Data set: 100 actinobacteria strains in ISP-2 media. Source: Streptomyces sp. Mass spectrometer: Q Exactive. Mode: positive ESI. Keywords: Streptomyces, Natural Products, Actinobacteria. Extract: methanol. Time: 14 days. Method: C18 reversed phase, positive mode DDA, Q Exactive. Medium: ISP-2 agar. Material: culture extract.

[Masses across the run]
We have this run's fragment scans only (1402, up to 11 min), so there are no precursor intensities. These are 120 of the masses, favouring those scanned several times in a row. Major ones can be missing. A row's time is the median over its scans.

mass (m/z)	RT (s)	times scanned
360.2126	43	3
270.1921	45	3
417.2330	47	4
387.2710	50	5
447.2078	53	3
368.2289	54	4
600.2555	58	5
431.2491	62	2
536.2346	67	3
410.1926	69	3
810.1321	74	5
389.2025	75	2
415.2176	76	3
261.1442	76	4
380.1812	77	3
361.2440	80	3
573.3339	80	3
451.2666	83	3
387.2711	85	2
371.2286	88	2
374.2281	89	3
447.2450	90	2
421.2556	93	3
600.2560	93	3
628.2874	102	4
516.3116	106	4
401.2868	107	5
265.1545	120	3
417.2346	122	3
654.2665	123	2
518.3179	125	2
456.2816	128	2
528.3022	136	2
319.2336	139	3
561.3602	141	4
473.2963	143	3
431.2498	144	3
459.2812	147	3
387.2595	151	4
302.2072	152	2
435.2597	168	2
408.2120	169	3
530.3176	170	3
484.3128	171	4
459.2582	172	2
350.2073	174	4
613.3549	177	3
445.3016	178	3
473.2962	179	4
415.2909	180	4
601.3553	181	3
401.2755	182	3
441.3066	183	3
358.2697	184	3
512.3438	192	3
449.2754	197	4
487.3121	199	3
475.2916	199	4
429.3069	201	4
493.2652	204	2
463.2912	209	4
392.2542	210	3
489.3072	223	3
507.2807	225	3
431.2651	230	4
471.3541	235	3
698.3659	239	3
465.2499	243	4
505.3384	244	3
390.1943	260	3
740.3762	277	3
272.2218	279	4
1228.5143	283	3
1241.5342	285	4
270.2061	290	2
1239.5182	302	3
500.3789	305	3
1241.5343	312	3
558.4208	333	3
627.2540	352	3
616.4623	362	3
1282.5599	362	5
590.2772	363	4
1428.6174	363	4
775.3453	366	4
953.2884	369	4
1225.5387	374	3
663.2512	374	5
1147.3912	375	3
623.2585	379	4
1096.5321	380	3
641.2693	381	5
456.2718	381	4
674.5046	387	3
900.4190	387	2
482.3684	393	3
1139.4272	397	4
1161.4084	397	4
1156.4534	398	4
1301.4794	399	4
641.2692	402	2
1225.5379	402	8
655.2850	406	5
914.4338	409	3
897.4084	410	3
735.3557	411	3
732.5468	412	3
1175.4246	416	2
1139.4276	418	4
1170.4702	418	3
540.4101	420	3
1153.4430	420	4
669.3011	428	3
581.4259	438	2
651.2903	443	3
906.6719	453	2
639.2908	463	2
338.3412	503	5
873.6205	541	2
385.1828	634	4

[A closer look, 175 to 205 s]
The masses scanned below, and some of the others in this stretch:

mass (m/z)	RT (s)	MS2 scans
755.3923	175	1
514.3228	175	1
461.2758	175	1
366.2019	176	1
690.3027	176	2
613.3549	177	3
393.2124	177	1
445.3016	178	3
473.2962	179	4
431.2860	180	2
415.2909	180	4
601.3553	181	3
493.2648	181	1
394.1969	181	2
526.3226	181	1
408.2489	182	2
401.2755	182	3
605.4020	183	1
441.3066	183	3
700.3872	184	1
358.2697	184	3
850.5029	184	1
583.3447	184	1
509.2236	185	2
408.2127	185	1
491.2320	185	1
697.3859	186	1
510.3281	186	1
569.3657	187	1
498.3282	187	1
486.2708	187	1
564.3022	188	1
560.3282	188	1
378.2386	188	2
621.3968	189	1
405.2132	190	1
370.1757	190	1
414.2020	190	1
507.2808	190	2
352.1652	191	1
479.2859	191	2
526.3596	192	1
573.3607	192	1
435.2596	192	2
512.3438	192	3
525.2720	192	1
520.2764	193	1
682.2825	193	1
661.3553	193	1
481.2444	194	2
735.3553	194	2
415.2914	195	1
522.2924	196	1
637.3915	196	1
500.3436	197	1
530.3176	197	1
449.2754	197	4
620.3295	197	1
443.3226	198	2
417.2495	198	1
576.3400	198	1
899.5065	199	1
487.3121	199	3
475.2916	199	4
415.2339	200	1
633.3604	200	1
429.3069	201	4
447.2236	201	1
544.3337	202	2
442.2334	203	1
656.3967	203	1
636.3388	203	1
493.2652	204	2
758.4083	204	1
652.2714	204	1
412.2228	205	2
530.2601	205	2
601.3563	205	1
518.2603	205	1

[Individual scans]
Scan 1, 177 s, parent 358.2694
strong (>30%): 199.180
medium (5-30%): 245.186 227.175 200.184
Likely formula C18H35N3O4 ([M+H]+, ion C18H36N3O4+). (p = 0.99).
Fragment ions: m/z 199.180 C11H23N2O+; m/z 227.175 C12H23N2O2+; m/z 245.186 C12H25N2O3+
Chance of each structure for C18H35N3O4 [M+H]+: 17% Leu-leu-leu, CC(C)CC(N)C(=O)NC(CC(C)C)C(=O)NC(CC(C)C)C(=O)O; 3% Ile-Ile-Ile, CCC(C)C(N)C(=O)NC(C(=O)NC(C(=O)O)C(C)CC)C(C)CC; 80% other

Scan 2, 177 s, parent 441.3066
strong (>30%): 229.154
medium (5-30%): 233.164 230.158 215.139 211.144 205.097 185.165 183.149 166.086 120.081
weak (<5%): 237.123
Likely formula C22H40N4O5 ([M+H]+, ion C22H41N4O5+). (p = 0.84).
Fragment ions: m/z 120.081 C8H10N+; m/z 166.086 C9H12NO2+; m/z 183.149 C10H19N2O+; m/z 185.165 C10H21N2O+; m/z 205.097 C11H13N2O2+; m/z 211.144 C11H19N2O2+; m/z 215.139 C10H19N2O3+; m/z 229.154 C11H21N2O3+; m/z 233.164 C14H21N2O+; m/z 237.123 C12H17N2O3+

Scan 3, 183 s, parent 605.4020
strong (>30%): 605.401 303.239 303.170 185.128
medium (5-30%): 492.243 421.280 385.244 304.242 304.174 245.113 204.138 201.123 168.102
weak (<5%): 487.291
Unknown.

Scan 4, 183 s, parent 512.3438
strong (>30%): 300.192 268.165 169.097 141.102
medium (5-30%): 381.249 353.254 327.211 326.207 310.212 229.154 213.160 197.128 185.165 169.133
Likely formula C25H45N5O6 ([M+H]+, ion C25H46N5O6+). (p = 0.98).
Fragment ions: m/z 141.102 C7H13N2O+; m/z 169.097 C8H13N2O2+; m/z 169.133 C9H17N2O+; m/z 185.165 C10H21N2O+; m/z 197.128 C10H17N2O2+; m/z 213.160 C11H21N2O2+; m/z 229.154 C11H21N2O3+; m/z 268.165 C13H22N3O3+; m/z 300.192 C14H26N3O4+; m/z 310.212 C16H28N3O3+; m/z 326.207 C16H28N3O4+; m/z 353.254 C18H33N4O3+; m/z 381.249 C19H33N4O4+

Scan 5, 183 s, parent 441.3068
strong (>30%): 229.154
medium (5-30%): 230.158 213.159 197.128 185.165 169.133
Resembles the [M+H]+ spectrum of diprotin A (CCC(C)C(N)C(=O)N1CCCC1C(=O)NC(C(=O)O)C(C)CC, m/z 342.2387); the precursor differs by +C5H9NO. Likely C22H40N4O5, observed as [M+H]+. The formula is firmer than the structure.
Fragment ions: m/z 169.133 C9H17N2O+; m/z 185.165 C10H21N2O+; m/z 197.128 C10H17N2O2+; m/z 229.154 C11H21N2O3+

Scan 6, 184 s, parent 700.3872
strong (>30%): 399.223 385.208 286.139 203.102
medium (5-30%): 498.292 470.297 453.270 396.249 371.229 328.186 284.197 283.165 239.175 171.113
Likely formula C31H53N7O11 ([M+H]+, ion C31H54N7O11+). (p = 0.74).
Fragment ions: m/z 171.113 C8H15N2O2+; m/z 203.102 C8H15N2O4+; m/z 239.175 C13H23N2O2+; m/z 283.165 C14H23N2O4+; m/z 284.197 C14H26N3O3+; m/z 286.139 C12H20N3O5+; m/z 396.249 C20H34N3O5+

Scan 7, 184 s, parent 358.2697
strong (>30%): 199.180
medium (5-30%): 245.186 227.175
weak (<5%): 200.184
Likely formula C18H35N3O4 ([M+H]+, ion C18H36N3O4+). (p = 0.99).
Fragment ions: m/z 199.180 C11H23N2O+; m/z 227.175 C12H23N2O2+; m/z 245.186 C12H25N2O3+
Chance of each structure for C18H35N3O4 [M+H]+: 17% Leu-leu-leu, CC(C)CC(N)C(=O)NC(CC(C)C)C(=O)NC(CC(C)C)C(=O)O; 3% Ile-Ile-Ile, CCC(C)C(N)C(=O)NC(C(=O)NC(C(=O)O)C(C)CC)C(C)CC; 80% other

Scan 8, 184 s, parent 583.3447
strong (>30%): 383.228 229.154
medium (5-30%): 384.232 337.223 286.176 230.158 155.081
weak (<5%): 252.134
Best ion formula, uncertain: C27H47N6O8+. (p = 0.68).
Fragment ions: m/z 155.081 C7H11N2O2+; m/z 229.154 C11H21N2O3+; m/z 252.134 C12H18N3O3+; m/z 286.176 C13H24N3O4+; m/z 383.228 C18H31N4O5+

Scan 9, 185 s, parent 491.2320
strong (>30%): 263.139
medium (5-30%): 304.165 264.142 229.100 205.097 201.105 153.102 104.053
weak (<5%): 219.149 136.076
Likely formula C24H34N4O5S ([M+H]+, ion C24H35N4O5S+). (p = 1.00).
Fragment ions: m/z 104.053 C4H10NS+; m/z 136.076 C8H10NO+; m/z 153.102 C8H13N2O+; m/z 201.105 C9H17N2OS+; m/z 205.097 C11H13N2O2+; m/z 219.149 C13H19N2O+; m/z 263.139 C14H19N2O3+; m/z 304.165 C16H22N3O3+
Chance of each structure for C24H34N4O5S [M+H]+: 10% CSCCC(NC(=O)C1CCCN1)C(=O)N1CCCC1C(=O)NC(Cc1ccccc1)C(=O)O (in silico); 90% other

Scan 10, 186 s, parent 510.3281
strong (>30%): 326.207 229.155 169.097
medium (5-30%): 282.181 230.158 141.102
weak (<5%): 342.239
Likely formula C25H43N5O6 ([M+H]+, ion C25H44N5O6+). (p = 0.96).
Fragment ions: m/z 141.102 C7H13N2O+; m/z 169.097 C8H13N2O2+; m/z 229.155 C11H21N2O3+; m/z 282.181 C14H24N3O3+; m/z 326.207 C16H28N3O4+; m/z 342.239 C17H32N3O4+

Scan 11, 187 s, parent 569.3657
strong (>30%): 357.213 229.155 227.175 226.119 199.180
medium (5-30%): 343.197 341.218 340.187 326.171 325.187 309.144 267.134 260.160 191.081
Likely formula C27H48N6O7 ([M+H]+, ion C27H49N6O7+). (p = 0.99).
Fragment ions: m/z 191.081 C10H11N2O2+; m/z 199.180 C11H23N2O+; m/z 226.119 C10H16N3O3+; m/z 227.175 C12H23N2O2+; m/z 229.155 C11H21N2O3+; m/z 260.160 C11H22N3O4+; m/z 267.134 C13H19N2O4+; m/z 325.187 C15H25N4O4+; m/z 326.171 C15H24N3O5+; m/z 340.187 C16H26N3O5+; m/z 341.218 C16H29N4O4+; m/z 343.197 C15H27N4O5+; m/z 357.213 C16H29N4O5+

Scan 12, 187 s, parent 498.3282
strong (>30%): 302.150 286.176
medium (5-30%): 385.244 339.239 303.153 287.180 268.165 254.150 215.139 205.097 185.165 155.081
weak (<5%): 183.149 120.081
Likely formula C24H43N5O6 ([M+H]+, ion C24H44N5O6+). (p = 0.92).
Fragment ions: m/z 120.081 C8H10N+; m/z 155.081 C7H11N2O2+; m/z 183.149 C10H19N2O+; m/z 185.165 C10H21N2O+; m/z 205.097 C11H13N2O2+; m/z 215.139 C10H19N2O3+; m/z 254.150 C12H20N3O3+; m/z 268.165 C13H22N3O3+; m/z 286.176 C13H24N3O4+; m/z 339.239 C17H31N4O3+; m/z 385.244 C18H33N4O5+

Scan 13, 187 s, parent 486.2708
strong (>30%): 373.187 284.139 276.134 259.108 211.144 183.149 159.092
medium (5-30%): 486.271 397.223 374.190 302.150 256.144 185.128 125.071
Likely formula C25H35N5O5 ([M+H]+, ion C25H36N5O5+). (p = 0.99). Class: Polypeptides.
Fragment ions: m/z 125.071 C6H9N2O+; m/z 159.092 C10H11N2+; m/z 183.149 C10H19N2O+; m/z 185.128 C9H17N2O2+; m/z 211.144 C11H19N2O2+; m/z 256.144 C15H18N3O+; m/z 259.108 C14H15N2O3+; m/z 276.134 C14H18N3O3+; m/z 284.139 C16H18N3O2+; m/z 302.150 C16H20N3O3+; m/z 373.187 C19H25N4O4+; m/z 397.223 C22H29N4O3+ (C3H7NO2 lost); m/z 486.271 C25H36N5O5+ (precursor)
Chance of each structure for C25H35N5O5 [M+H]+: 8% CCC(C)C(N)C(=O)N1CCCC1C(=O)NC(Cc1c[nH]c2ccccc12)C(=O)NC(C)C(=O)O (in silico); 6% CC(C)CC(N)C(=O)N1CCCC1C(=O)NC(Cc1c[nH]c2ccccc12)C(=O)NC(C)C(=O)O (in silico); 86% other

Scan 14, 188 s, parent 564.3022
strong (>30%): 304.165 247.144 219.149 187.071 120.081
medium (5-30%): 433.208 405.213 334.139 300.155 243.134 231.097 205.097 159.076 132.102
Likely formula C27H41N5O8 ([M+H]+, ion C27H42N5O8+). (p = 1.00).
Fragment ions: m/z 120.081 C8H10N+; m/z 132.102 C6H14NO2+; m/z 159.076 C6H11N2O3+; m/z 187.071 C7H11N2O4+; m/z 205.097 C11H13N2O2+; m/z 219.149 C13H19N2O+; m/z 231.097 C9H15N2O5+; m/z 243.134 C11H19N2O4+; m/z 247.144 C14H19N2O2+; m/z 300.155 C13H22N3O5+; m/z 304.165 C16H22N3O3+; m/z 334.139 C16H20N3O5+; m/z 405.213 C20H29N4O5+; m/z 433.208 C21H29N4O6+

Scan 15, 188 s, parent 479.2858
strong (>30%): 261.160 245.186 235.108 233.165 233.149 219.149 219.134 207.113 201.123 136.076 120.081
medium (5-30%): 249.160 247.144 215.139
Likely formula C24H38N4O6 ([M+H]+, ion C24H39N4O6+). (p = 0.96).
Fragment ions: m/z 120.081 C8H10N+; m/z 136.076 C8H10NO+; m/z 201.123 C9H17N2O3+; m/z 207.113 C11H15N2O2+; m/z 215.139 C10H19N2O3+; m/z 219.134 C9H19N2O4+; m/z 219.149 C13H19N2O+; m/z 233.149 C10H21N2O4+; m/z 233.165 C14H21N2O+; m/z 235.108 C12H15N2O3+; m/z 245.186 C12H25N2O3+; m/z 247.144 C14H19N2O2+; m/z 249.160 C14H21N2O2+; m/z 261.160 C15H21N2O2+

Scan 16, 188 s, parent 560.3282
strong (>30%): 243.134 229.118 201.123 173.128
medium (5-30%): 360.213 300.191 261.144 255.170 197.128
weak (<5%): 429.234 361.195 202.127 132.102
Likely formula C25H45N5O9 ([M+H]+, ion C25H46N5O9+). This scan alone may not settle the call. (p = 0.85).
Fragment ions: m/z 132.102 C6H14NO2+; m/z 173.128 C8H17N2O2+; m/z 197.128 C10H17N2O2+; m/z 201.123 C9H17N2O3+; m/z 229.118 C10H17N2O4+; m/z 243.134 C11H19N2O4+; m/z 255.170 C13H23N2O3+; m/z 261.144 C11H21N2O5+; m/z 300.191 C14H26N3O4+; m/z 360.213 C16H30N3O6+; m/z 429.234 C19H33N4O7+
Chance of each structure for C25H45N5O9 [M+H]+: 8% CC(=O)N(O)CCCCCNC(=O)CCC(=O)N(O)CCCCCNC(=O)CCC(=O)N(O)CCCCC=O (in silico); 3% CC(=O)N(O)CCCCCNC(=O)CCC(=O)N(O)CCCCCNC(=O)CCC(=O)NC(C(=O)O)C(C)C (in silico); 89% other

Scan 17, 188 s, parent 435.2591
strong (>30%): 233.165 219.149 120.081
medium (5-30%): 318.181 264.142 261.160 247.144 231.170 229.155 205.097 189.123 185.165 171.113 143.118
Best ion formula, uncertain: C22H35N4O5+. (p = 0.54).
Fragment ions: m/z 120.081 C8H10N+; m/z 143.118 C7H15N2O+; m/z 171.113 C8H15N2O2+; m/z 185.165 C10H21N2O+; m/z 189.123 C8H17N2O3+; m/z 205.097 C11H13N2O2+; m/z 219.149 C13H19N2O+; m/z 229.155 C11H21N2O3+; m/z 231.170 C11H23N2O3+; m/z 233.165 C14H21N2O+; m/z 247.144 C14H19N2O2+; m/z 261.160 C15H21N2O2+; m/z 318.181 C17H24N3O3+

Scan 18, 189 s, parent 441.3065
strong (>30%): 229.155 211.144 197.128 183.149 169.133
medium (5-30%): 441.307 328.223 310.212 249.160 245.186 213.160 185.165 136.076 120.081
Likely formula C22H40N4O5 ([M+H]+, ion C22H41N4O5+). (p = 0.97).
Fragment ions: m/z 120.081 C8H10N+; m/z 136.076 C8H10NO+; m/z 169.133 C9H17N2O+; m/z 183.149 C10H19N2O+; m/z 185.165 C10H21N2O+; m/z 197.128 C10H17N2O2+; m/z 211.144 C11H19N2O2+; m/z 213.160 C11H21N2O2+; m/z 229.155 C11H21N2O3+; m/z 245.186 C12H25N2O3+; m/z 249.160 C14H21N2O2+; m/z 310.212 C16H28N3O3+; m/z 328.223 C16H30N3O4+; m/z 441.307 C22H41N4O5+ (precursor)

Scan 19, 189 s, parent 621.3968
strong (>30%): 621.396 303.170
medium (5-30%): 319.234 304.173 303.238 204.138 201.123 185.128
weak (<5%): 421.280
Likely formula C31H52N6O7 ([M+H]+, ion C31H53N6O7+). (p = 0.91).
Fragment ions: m/z 185.128 C9H17N2O2+; m/z 201.123 C9H17N2O3+; m/z 204.138 C13H18NO+; m/z 303.170 C17H23N2O3+; m/z 303.238 C14H31N4O3+; m/z 319.234 C14H31N4O4+; m/z 421.280 C22H37N4O4+; m/z 621.396 C31H53N6O7+ (precursor)

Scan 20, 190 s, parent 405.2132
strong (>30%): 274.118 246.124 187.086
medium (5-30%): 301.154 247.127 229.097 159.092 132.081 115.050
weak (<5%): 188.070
Tentatively CCC(C)C(NC(=O)C(Cc1c[nH]c2ccccc12)NC(=O)C(N)CO)C(=O)O or a related isomer (C20H28N4O5, [M+H]+). (p = 0.52).
Fragment ions: m/z 115.050 C4H7N2O2+; m/z 132.081 C9H10N+; m/z 159.092 C10H11N2+; m/z 187.086 C11H11N2O+; m/z 188.070 C11H10NO2+; m/z 229.097 C13H13N2O2+; m/z 246.124 C13H16N3O2+; m/z 274.118 C14H16N3O3+; m/z 301.154 C17H21N2O3+
Chance of each structure for C20H28N4O5 [M+H]+: 14% CCC(C)C(NC(=O)C(Cc1c[nH]c2ccccc12)NC(=O)C(N)CO)C(=O)O; 10% CC(C)CC(NC(=O)C(Cc1c[nH]c2ccccc12)NC(=O)C(N)CO)C(=O)O; 76% other

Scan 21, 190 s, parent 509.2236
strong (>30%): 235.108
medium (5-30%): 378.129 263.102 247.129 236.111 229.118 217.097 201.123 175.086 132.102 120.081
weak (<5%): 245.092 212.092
Likely formula C23H32N4O9 ([M+H]+, ion C23H33N4O9+). (p = 0.98).
Fragment ions: m/z 120.081 C8H10N+; m/z 132.102 C6H14NO2+; m/z 175.086 C10H11N2O+; m/z 201.123 C9H17N2O3+; m/z 212.092 C10H14NO4+; m/z 217.097 C12H13N2O2+; m/z 229.118 C10H17N2O4+; m/z 235.108 C12H15N2O3+; m/z 245.092 C13H13N2O3+; m/z 247.129 C10H19N2O5+; m/z 263.102 C13H15N2O4+; m/z 378.129 C17H20N3O7+
Chance of each structure for C23H32N4O9 [M+H]+: 5% CC(C)CC(NC(=O)C(CC(=O)O)NC(=O)C(Cc1ccccc1)NC(=O)C(N)CC(=O)O)C(=O)O (in silico); 5% CCC(C)C(NC(=O)C(CC(=O)O)NC(=O)C(Cc1ccccc1)NC(=O)C(N)CC(=O)O)C(=O)O (in silico); 90% other

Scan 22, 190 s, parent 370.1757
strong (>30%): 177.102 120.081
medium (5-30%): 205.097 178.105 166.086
Tentatively Gly-Phe-Phe, NCC(=O)NC(Cc1ccccc1)C(=O)NC(Cc1ccccc1)C(=O)O or a related isomer (C20H23N3O4, [M+H]+). (p = 0.64).
Fragment ions: m/z 120.081 C8H10N+; m/z 166.086 C9H12NO2+; m/z 177.102 C10H13N2O+; m/z 205.097 C11H13N2O2+

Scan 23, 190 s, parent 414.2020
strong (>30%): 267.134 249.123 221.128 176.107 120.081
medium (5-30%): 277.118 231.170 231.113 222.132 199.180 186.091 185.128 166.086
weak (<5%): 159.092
Likely Phe-Thr-Phe, CC(O)C(NC(=O)C(N)Cc1ccccc1)C(=O)NC(Cc1ccccc1)C(=O)O or a close isomer (C22H27N3O5, [M+H]+). (p = 0.73). Class: Polypeptides.
Fragment ions: m/z 120.081 C8H10N+; m/z 159.092 C10H11N2+; m/z 166.086 C9H12NO2+; m/z 176.107 C11H14NO+; m/z 185.128 C9H17N2O2+; m/z 186.091 C12H12NO+; m/z 221.128 C12H17N2O2+; m/z 231.113 C13H15N2O2+; m/z 249.123 C13H17N2O3+; m/z 267.134 C13H19N2O4+; m/z 277.118 C14H17N2O4+

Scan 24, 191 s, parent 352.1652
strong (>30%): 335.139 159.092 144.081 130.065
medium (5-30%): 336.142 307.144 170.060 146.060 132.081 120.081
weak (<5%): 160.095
[M+H]+, C20H21N3O3, NC(Cc1c[nH]c2ccccc12)C(=O)NC(Cc1ccccc1)C(=O)O, Trp-Phe [level 2] Stereochemistry is not determined.
Fragment ions: m/z 120.081 C8H10N+ phenylalanine immonium; m/z 130.065 C9H8N+ indolylmethyl (quinolinium); m/z 132.081 C9H10N+ (piece *Cc1c[nH]c2ccccc12); m/z 144.081 C10H10N+; m/z 146.060 C9H8NO+; m/z 159.092 C10H11N2+ tryptophan immonium; m/z 170.060 C11H8NO+; m/z 307.144 C19H19N2O2+ (CH3NO lost); m/z 335.139 C20H19N2O3+ (NH3 lost)

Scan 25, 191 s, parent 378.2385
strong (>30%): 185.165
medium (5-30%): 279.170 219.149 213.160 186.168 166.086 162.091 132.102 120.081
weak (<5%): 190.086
Tentatively Val-Leu-Phe, CC(C)CC(NC(=O)C(N)C(C)C)C(=O)NC(Cc1ccccc1)C(=O)O or a related isomer (C20H31N3O4, [M+H]+). (p = 0.52).
Fragment ions: m/z 120.081 C8H10N+; m/z 132.102 C6H14NO2+; m/z 162.091 C10H12NO+; m/z 166.086 C9H12NO2+; m/z 185.165 C10H21N2O+; m/z 190.086 C11H12NO2+; m/z 213.160 C11H21N2O2+; m/z 219.149 C13H19N2O+; m/z 279.170 C15H23N2O3+ (C5H9NO lost)
Chance of each structure for C20H31N3O4 [M+H]+: 4% Val-Leu-Phe, CC(C)CC(NC(=O)C(N)C(C)C)C(=O)NC(Cc1ccccc1)C(=O)O; 4% Val-Ile-Phe, CCC(C)C(NC(=O)C(N)C(C)C)C(=O)NC(Cc1ccccc1)C(=O)O; 4% Ile-Val-Phe, CCC(C)C(N)C(=O)NC(C(=O)NC(Cc1ccccc1)C(=O)O)C(C)C; 3% Leu-Val-Phe, CC(C)CC(N)C(=O)NC(C(=O)NC(Cc1ccccc1)C(=O)O)C(C)C; 85% other

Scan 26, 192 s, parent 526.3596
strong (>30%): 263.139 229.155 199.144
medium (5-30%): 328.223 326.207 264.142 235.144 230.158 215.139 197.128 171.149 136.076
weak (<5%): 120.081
Best ion formula, uncertain: C26H48N5O6+. (p = 0.51).
Fragment ions: m/z 120.081 C8H10N+; m/z 136.076 C8H10NO+; m/z 171.149 C9H19N2O+; m/z 197.128 C10H17N2O2+; m/z 199.144 C10H19N2O2+; m/z 215.139 C10H19N2O3+; m/z 229.155 C11H21N2O3+; m/z 235.144 C13H19N2O2+; m/z 263.139 C14H19N2O3+; m/z 326.207 C16H28N3O4+; m/z 328.223 C16H30N3O4+

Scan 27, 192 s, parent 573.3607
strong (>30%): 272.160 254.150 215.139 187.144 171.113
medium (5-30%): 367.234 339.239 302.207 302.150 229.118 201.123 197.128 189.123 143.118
Likely formula C26H48N6O8 ([M+H]+, ion C26H49N6O8+). (p = 0.99).
Fragment ions: m/z 143.118 C7H15N2O+; m/z 171.113 C8H15N2O2+; m/z 187.144 C9H19N2O2+; m/z 189.123 C8H17N2O3+; m/z 197.128 C10H17N2O2+; m/z 201.123 C9H17N2O3+; m/z 215.139 C10H19N2O3+; m/z 229.118 C10H17N2O4+; m/z 254.150 C12H20N3O3+; m/z 272.160 C12H22N3O4+; m/z 302.150 C16H20N3O3+; m/z 302.207 C14H28N3O4+

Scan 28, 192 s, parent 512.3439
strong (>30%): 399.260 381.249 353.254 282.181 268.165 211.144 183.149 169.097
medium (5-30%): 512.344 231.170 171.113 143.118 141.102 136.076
Likely formula C25H45N5O6 ([M+H]+, ion C25H46N5O6+). (p = 1.00).
Fragment ions: m/z 136.076 C8H10NO+; m/z 141.102 C7H13N2O+; m/z 143.118 C7H15N2O+; m/z 169.097 C8H13N2O2+; m/z 171.113 C8H15N2O2+; m/z 183.149 C10H19N2O+; m/z 211.144 C11H19N2O2+; m/z 231.170 C11H23N2O3+; m/z 268.165 C13H22N3O3+; m/z 282.181 C14H24N3O3+; m/z 353.254 C18H33N4O3+; m/z 381.249 C19H33N4O4+; m/z 399.260 C19H35N4O5+; m/z 512.344 C25H46N5O6+ (precursor)

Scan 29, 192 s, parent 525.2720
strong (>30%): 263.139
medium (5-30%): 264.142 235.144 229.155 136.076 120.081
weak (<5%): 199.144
The ion is C28H37N4O6+. (p = 1.00).
Fragment ions: m/z 120.081 C8H10N+; m/z 136.076 C8H10NO+; m/z 199.144 C10H19N2O2+; m/z 229.155 C11H21N2O3+; m/z 235.144 C13H19N2O2+; m/z 263.139 C14H19N2O3+

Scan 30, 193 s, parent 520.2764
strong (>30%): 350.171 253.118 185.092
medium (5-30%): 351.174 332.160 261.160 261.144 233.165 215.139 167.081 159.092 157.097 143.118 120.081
Best ion formula, uncertain: C25H38N5O7+. (p = 0.84).
Fragment ions: m/z 120.081 C8H10N+; m/z 143.118 C7H15N2O+; m/z 157.097 C7H13N2O2+; m/z 159.092 C10H11N2+; m/z 167.081 C8H11N2O2+; m/z 185.092 C8H13N2O3+; m/z 215.139 C10H19N2O3+; m/z 233.165 C14H21N2O+; m/z 253.118 C12H17N2O4+; m/z 261.144 C11H21N2O5+; m/z 261.160 C15H21N2O2+; m/z 332.160 C17H22N3O4+; m/z 350.171 C17H24N3O5+

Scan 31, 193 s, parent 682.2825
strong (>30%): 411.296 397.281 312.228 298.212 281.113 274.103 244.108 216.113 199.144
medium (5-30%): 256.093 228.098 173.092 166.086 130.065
Best ion formula, uncertain: C32H40N7O10+. (p = 0.58).
Fragment ions: m/z 130.065 C9H8N+; m/z 166.086 C9H12NO2+; m/z 173.092 C7H13N2O3+; m/z 199.144 C10H19N2O2+; m/z 216.113 C12H14N3O+; m/z 228.098 C9H14N3O4+; m/z 244.108 C13H14N3O2+; m/z 256.093 C10H14N3O5+; m/z 298.212 C15H28N3O3+; m/z 312.228 C16H30N3O3+

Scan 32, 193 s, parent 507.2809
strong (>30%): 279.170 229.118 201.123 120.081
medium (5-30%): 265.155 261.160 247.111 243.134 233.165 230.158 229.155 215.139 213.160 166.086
Likely formula C25H38N4O7 ([M+H]+, ion C25H39N4O7+). (p = 1.00).
Fragment ions: m/z 120.081 C8H10N+; m/z 166.086 C9H12NO2+; m/z 201.123 C9H17N2O3+; m/z 213.160 C11H21N2O2+; m/z 215.139 C10H19N2O3+; m/z 229.118 C10H17N2O4+; m/z 229.155 C11H21N2O3+; m/z 233.165 C14H21N2O+; m/z 243.134 C11H19N2O4+; m/z 247.111 C18H15O+; m/z 261.160 C15H21N2O2+; m/z 265.155 C14H21N2O3+; m/z 279.170 C15H23N2O3+

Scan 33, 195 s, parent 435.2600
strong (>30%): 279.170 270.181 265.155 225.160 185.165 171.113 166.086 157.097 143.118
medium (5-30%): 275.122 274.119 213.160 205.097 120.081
Likely formula C22H34N4O5 ([M+H]+, ion C22H35N4O5+). (p = 0.99). Class: Polypeptides.
Fragment ions: m/z 120.081 C8H10N+; m/z 143.118 C7H15N2O+; m/z 157.097 C7H13N2O2+; m/z 166.086 C9H12NO2+; m/z 171.113 C8H15N2O2+; m/z 185.165 C10H21N2O+; m/z 205.097 C11H13N2O2+; m/z 213.160 C11H21N2O2+; m/z 225.160 C12H21N2O2+; m/z 265.155 C14H21N2O3+; m/z 270.181 C13H24N3O3+; m/z 274.119 C14H16N3O3+; m/z 279.170 C15H23N2O3+

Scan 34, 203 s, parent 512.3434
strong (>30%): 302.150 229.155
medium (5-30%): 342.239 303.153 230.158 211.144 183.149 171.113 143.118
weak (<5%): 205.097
Best ion formula, uncertain: C25H46N5O6+. (p = 0.58).
Fragment ions: m/z 143.118 C7H15N2O+; m/z 171.113 C8H15N2O2+; m/z 183.149 C10H19N2O+; m/z 205.097 C11H13N2O2+; m/z 211.144 C11H19N2O2+; m/z 229.155 C11H21N2O3+; m/z 342.239 C17H32N3O4+

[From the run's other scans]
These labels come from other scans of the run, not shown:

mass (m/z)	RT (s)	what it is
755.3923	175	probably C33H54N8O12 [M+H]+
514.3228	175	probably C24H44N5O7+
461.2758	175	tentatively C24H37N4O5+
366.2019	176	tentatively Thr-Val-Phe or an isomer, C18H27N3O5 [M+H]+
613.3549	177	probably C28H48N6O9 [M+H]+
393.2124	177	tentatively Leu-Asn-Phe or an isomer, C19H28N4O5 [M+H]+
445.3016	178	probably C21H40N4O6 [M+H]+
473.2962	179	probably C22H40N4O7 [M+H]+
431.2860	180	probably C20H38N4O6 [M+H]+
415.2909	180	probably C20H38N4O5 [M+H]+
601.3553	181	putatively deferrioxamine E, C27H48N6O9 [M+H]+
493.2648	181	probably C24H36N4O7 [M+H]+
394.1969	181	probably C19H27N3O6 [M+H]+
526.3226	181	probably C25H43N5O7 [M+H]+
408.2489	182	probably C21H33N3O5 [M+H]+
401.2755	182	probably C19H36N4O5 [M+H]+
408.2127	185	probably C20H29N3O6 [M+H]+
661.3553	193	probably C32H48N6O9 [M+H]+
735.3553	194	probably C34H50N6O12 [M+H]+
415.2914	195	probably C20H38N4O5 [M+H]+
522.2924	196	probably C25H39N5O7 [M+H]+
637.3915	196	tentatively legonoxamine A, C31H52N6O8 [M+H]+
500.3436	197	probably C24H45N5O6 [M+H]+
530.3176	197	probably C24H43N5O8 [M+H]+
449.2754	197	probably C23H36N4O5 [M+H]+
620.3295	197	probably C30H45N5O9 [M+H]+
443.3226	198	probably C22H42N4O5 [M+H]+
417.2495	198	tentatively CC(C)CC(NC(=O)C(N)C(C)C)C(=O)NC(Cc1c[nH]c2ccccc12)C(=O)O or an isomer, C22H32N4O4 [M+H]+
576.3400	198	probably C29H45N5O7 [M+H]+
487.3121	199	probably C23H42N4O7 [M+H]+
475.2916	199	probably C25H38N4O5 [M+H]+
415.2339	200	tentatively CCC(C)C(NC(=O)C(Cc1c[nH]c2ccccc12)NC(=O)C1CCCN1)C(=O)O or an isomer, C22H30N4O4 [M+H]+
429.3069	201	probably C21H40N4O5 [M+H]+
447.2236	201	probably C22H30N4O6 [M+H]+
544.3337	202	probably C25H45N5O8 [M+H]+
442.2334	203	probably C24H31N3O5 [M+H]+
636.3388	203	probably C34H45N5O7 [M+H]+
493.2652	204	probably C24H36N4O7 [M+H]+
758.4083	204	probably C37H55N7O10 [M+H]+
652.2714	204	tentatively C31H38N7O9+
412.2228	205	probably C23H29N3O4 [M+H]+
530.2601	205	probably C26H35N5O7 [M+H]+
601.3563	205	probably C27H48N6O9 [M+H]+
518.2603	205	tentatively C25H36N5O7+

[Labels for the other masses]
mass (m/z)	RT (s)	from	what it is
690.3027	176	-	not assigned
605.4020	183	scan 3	not assigned
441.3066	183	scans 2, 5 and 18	probably C22H40N4O5 [M+H]+
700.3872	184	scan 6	probably C31H53N7O11 [M+H]+
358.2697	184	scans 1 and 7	probably C18H35N3O4 [M+H]+
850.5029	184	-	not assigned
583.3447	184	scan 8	tentatively C27H47N6O8+
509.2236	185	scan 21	probably C23H32N4O9 [M+H]+
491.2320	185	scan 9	probably C24H34N4O5S [M+H]+
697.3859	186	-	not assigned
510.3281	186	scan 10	probably C25H43N5O6 [M+H]+
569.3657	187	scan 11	probably C27H48N6O7 [M+H]+
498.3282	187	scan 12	probably C24H43N5O6 [M+H]+
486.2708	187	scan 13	probably C25H35N5O5 [M+H]+
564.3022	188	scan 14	probably C27H41N5O8 [M+H]+
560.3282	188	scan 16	probably C25H45N5O9 [M+H]+
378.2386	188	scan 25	tentatively Val-Leu-Phe or an isomer, C20H31N3O4 [M+H]+
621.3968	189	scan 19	probably C31H52N6O7 [M+H]+
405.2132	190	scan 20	tentatively CCC(C)C(NC(=O)C(Cc1c[nH]c2ccccc12)NC(=O)C(N)CO)C(=O)O or an isomer, C20H28N4O5 [M+H]+
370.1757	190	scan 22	tentatively Gly-Phe-Phe or an isomer, C20H23N3O4 [M+H]+
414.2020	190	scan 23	likely Phe-Thr-Phe or an isomer, C22H27N3O5 [M+H]+
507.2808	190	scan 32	probably C25H38N4O7 [M+H]+
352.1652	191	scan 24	putatively Trp-Phe, C20H21N3O3 [M+H]+
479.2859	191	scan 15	probably C24H38N4O6 [M+H]+
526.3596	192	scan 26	tentatively C26H48N5O6+
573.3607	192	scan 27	probably C26H48N6O8 [M+H]+
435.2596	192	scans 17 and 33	probably C22H34N4O5 [M+H]+
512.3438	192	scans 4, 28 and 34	probably C25H45N5O6 [M+H]+
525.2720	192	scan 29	C28H37N4O6+
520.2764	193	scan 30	tentatively C25H38N5O7+
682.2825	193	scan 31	tentatively C32H40N7O10+
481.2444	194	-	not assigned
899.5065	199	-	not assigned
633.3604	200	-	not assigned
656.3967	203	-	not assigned